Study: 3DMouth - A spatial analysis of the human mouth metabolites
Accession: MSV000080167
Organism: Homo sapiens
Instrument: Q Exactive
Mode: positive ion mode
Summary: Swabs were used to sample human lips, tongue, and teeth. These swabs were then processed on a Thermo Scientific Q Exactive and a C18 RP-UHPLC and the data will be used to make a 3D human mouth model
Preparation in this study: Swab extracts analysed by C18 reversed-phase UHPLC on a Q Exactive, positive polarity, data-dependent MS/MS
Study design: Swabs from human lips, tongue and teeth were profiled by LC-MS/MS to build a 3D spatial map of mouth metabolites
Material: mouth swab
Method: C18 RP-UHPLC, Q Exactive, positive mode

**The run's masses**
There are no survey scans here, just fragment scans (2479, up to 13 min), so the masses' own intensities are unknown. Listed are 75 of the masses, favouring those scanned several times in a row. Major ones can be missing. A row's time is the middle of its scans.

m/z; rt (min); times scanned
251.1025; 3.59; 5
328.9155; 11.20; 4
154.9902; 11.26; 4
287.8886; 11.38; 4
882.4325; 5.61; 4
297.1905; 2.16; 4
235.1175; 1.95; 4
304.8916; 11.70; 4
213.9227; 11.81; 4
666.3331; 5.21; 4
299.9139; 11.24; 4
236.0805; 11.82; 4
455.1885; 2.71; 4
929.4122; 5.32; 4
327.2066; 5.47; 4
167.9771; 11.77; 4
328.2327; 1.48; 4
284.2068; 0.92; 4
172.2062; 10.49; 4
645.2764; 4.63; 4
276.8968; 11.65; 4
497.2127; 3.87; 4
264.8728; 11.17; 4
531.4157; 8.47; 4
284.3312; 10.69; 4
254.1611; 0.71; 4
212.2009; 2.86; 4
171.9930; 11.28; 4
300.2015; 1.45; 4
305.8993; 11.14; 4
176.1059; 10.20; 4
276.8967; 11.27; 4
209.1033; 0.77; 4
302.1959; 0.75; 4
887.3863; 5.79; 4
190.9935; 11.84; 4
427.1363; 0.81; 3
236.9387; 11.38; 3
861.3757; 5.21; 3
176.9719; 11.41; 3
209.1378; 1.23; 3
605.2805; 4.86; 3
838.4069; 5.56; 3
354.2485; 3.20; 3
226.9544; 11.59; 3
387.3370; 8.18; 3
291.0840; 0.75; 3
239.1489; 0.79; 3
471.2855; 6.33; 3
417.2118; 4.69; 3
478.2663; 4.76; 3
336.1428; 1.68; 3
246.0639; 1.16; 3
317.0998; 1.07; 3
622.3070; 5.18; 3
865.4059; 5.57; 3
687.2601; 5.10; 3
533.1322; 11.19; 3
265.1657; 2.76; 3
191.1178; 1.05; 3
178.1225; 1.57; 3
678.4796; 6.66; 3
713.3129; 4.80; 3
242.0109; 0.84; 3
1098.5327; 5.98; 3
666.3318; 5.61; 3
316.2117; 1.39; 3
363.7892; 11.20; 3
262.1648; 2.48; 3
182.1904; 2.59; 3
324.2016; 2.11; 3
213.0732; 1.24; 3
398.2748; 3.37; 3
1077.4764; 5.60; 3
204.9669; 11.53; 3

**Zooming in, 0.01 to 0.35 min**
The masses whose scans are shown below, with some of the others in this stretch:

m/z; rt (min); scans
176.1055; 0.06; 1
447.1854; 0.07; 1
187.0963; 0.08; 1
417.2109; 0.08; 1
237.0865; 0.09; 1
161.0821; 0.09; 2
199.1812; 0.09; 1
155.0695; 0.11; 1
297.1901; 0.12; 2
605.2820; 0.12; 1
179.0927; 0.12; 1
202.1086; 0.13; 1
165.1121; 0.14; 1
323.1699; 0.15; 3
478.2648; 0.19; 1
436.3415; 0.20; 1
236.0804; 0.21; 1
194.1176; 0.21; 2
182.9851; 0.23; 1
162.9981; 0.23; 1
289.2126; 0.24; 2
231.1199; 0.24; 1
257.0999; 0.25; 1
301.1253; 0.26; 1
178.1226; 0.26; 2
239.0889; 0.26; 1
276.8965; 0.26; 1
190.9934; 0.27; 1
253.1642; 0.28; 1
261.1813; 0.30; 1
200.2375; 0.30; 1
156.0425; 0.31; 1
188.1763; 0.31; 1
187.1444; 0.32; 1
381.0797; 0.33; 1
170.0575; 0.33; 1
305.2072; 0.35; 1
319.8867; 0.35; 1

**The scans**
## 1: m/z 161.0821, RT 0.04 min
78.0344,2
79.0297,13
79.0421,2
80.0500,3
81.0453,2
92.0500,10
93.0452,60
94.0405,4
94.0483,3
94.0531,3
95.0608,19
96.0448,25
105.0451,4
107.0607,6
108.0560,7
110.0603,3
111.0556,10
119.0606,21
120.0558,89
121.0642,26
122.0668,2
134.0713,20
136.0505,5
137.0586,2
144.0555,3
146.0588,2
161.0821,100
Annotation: Composition C8H9N4+; not identified further. (p = 1.00).
Annotated peaks:
  161.0821 C8H9N4+ (precursor)
  134.0713 C7H8N3+ (loss of HCN)
  121.0642 C6H7N3+•
  120.0558 C6H6N3+ (loss of C2H3N)
  119.0606 C7H7N2+ (loss of CH2N2)
  108.0560 C5H6N3+ (loss of C3H3N)
  107.0607 C6H7N2+ (loss of C2H2N2)
  105.0451 C6H5N2+ (loss of C2H4N2)
  95.0608 C5H7N2+ (loss of C3H2N2)
  94.0405 C4H4N3+ (loss of C4H5N)
  93.0452 C5H5N2+ (loss of C3H4N2)
  92.0500 C6H6N+ (loss of C2H3N3)
  79.0297 C4H3N2+ (loss of C4H6N2)

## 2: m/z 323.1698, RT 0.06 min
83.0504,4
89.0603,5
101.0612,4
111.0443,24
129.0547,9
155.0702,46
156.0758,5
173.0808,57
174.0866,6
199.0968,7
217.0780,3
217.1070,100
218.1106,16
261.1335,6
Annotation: Composition C14H27O8+; not identified further. (p = 0.98). Likely class: Fatty Acyls.
Annotated peaks:
  261.1335 C12H21O6+ (loss of C2H6O2)
  217.1070 C10H17O5+
  129.0547 C6H9O3+
  111.0443 C6H7O2+
  89.0603 C4H9O2+
  83.0504 C5H7O+

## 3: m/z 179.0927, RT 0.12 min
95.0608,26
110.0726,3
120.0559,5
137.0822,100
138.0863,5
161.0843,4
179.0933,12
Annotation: Composition C8H11N4O+; not identified further. (p = 1.00).
Annotated peaks:
  179.0933 C8H11N4O+ (precursor)
  137.0822 C6H9N4+ (loss of C2H2O)
  120.0559 C6H6N3+ (loss of C2H5NO)
  95.0608 C5H7N2+ (loss of C3H4N2O)

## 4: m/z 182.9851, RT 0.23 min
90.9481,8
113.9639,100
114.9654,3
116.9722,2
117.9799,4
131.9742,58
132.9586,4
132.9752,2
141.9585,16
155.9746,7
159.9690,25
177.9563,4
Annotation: Reads as inorganic or metal-containing ion. (p = 0.80)

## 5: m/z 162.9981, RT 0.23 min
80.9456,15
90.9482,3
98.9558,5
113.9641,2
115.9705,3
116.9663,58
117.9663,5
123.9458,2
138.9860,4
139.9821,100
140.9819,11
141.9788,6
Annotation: Reads as inorganic or metal-containing ion. (p = 0.80)

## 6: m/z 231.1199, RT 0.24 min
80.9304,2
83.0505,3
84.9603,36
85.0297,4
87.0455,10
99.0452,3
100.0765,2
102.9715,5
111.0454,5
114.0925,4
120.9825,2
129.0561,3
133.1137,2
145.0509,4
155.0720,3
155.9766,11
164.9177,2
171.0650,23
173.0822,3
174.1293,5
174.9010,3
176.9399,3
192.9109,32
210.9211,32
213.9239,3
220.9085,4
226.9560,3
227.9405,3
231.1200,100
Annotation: Best ion formula, uncertain: C9H20NaO5+. This scan alone may not settle the call. Much of the strong signal is not assigned to this ion.

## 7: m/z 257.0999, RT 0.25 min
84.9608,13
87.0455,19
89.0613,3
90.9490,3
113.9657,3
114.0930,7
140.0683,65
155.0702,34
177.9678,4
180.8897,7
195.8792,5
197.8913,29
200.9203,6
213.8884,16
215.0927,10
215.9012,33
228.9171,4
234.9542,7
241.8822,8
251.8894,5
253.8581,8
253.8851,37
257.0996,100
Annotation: Composition C10H18NaO6+; not identified further. Another ion of the same compound would help confirm this. Much of the strong signal is not assigned to this ion.

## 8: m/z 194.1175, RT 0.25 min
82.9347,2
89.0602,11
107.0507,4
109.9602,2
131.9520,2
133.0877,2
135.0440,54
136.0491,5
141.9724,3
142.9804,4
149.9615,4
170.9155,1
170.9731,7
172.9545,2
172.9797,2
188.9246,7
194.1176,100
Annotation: Composition C11H16NO2+; not identified further. This scan alone may not settle the call. (p = 0.95).
Annotated peaks:
  194.1176 C11H16NO2+ (precursor)
  135.0440 C8H7O2+ (loss of C3H9N)

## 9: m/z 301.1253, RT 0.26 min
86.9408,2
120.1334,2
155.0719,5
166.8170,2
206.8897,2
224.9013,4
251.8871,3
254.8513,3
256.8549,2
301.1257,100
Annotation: Best ion formula, uncertain: C12H22NaO7+. This scan alone may not settle the call.

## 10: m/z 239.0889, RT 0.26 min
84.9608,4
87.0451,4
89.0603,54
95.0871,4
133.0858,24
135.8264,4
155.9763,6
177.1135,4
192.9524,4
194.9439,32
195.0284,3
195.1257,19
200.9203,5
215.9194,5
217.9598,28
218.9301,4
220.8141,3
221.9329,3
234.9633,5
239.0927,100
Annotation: Small ions: 89.0603 C4H9O2+, 87.0451 C4H7O2+. Possible markers: 89.0603 (polyethylene glycol unit).

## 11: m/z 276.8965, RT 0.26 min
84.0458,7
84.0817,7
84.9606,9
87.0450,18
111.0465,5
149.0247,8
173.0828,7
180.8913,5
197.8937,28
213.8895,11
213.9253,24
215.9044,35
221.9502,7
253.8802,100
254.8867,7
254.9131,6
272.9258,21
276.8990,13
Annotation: Reads as inorganic or metal-containing ion. (p = 0.80)

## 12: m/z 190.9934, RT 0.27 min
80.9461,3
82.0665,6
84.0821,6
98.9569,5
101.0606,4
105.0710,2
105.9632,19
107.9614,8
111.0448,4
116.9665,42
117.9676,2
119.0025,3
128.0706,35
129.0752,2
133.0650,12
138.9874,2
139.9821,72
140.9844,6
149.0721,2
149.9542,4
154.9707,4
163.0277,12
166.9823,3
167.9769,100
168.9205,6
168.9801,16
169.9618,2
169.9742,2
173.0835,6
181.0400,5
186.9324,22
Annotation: Reads as inorganic or metal-containing ion. (p = 0.80)

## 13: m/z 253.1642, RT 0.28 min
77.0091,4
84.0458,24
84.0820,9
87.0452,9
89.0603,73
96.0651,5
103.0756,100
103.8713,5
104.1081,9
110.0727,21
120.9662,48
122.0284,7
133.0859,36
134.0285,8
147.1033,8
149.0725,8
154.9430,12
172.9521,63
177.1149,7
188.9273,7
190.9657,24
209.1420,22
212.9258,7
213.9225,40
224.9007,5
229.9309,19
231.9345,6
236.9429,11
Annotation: Tentatively 2,5,8,11,14-Pentaoxahexadecan-16-ol, COCCOCCOCCOCCOCCO or a related isomer (C11H24O6, [M+H]+). Much of the strong signal is not assigned to this ion.

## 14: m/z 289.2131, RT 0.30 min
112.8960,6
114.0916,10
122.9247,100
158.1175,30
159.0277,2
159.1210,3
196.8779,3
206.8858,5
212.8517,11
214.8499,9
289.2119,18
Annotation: C14H29N2O4+; most likely C14H28N2O4 as [M+H]+. No structure assigned. Much of the strong signal is not assigned to this ion.

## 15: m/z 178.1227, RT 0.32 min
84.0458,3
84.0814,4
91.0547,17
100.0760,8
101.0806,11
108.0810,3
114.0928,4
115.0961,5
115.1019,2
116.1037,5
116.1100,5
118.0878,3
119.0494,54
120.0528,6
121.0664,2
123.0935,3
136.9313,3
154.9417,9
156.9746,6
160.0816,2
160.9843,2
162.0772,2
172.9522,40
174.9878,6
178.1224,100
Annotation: Best ion formula, uncertain: C11H16NO+. (p = 0.89).
Chance of each structure for C11H16NO [M]+:
  trimethyl(phenacyl)azanium, C[N+](C)(C)CC(=O)c1ccccc1 (0.10)
  (2-formylphenyl)methyl-trimethylazanium, C[N+](C)(C)Cc1ccccc1C=O (0.08)
  [(E)-2-(4-hydroxyphenyl)ethenyl]-trimethylazanium, C[N+](C)(C)C=Cc1ccc(O)cc1 (0.08)
  trimethyl-(4-methylbenzoyl)azanium, Cc1ccc(C(=O)[N+](C)(C)C)cc1 (0.04)
  something else (0.70)
Annotated peaks:
  178.1224 C11H16NO+ (precursor)
  119.0494 C8H7O+ (loss of C3H9N)
  108.0810 C7H10N+ (loss of C4H6O)
  100.0760 C5H10NO+ (loss of C6H6)
  91.0547 C7H7+ (loss of C4H9NO)
  84.0814 C5H10N+ (loss of C6H6O)

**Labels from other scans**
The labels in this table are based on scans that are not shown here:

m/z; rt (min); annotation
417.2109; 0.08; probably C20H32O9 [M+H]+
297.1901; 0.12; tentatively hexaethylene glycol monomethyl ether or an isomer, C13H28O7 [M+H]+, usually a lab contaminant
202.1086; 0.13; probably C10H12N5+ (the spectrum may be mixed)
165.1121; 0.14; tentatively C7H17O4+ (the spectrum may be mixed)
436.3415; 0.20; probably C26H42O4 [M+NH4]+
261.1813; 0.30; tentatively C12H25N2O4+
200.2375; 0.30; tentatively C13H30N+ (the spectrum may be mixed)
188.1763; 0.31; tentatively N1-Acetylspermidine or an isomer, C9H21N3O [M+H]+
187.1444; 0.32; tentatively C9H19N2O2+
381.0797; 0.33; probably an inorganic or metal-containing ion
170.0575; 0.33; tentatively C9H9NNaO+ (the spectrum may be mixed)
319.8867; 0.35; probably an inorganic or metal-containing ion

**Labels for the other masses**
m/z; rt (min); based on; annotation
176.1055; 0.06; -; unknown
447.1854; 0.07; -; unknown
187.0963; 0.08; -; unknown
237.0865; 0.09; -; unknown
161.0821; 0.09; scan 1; C8H9N4+
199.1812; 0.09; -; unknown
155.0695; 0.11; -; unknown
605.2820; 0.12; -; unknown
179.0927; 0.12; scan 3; C8H11N4O+
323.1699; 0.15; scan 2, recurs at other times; C14H27O8+ (perhaps background, or a peak's tail)
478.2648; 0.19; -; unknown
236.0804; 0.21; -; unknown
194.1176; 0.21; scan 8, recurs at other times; probably C11H16NO2+ (perhaps background, or a peak's tail)
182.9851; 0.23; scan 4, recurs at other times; probably an inorganic or metal-containing ion (perhaps background, or a peak's tail)
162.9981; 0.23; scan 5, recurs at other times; probably an inorganic or metal-containing ion (perhaps background, or a peak's tail)
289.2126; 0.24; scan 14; probably C14H28N2O4 [M+H]+ (the spectrum may be mixed)
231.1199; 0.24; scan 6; tentatively C9H20NaO5+ (the spectrum may be mixed)
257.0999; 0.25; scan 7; probably C10H18NaO6+ (the spectrum may be mixed)
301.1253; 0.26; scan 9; tentatively C12H22NaO7+
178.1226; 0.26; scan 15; tentatively C11H16NO+
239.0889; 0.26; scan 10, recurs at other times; unknown (perhaps background, or a peak's tail)
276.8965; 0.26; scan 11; probably an inorganic or metal-containing ion
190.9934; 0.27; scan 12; probably an inorganic or metal-containing ion
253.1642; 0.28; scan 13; tentatively 2,5,8,11,14-Pentaoxahexadecan-16-ol or an isomer, C11H24O6 [M+H]+ (the spectrum may be mixed), usually a lab contaminant
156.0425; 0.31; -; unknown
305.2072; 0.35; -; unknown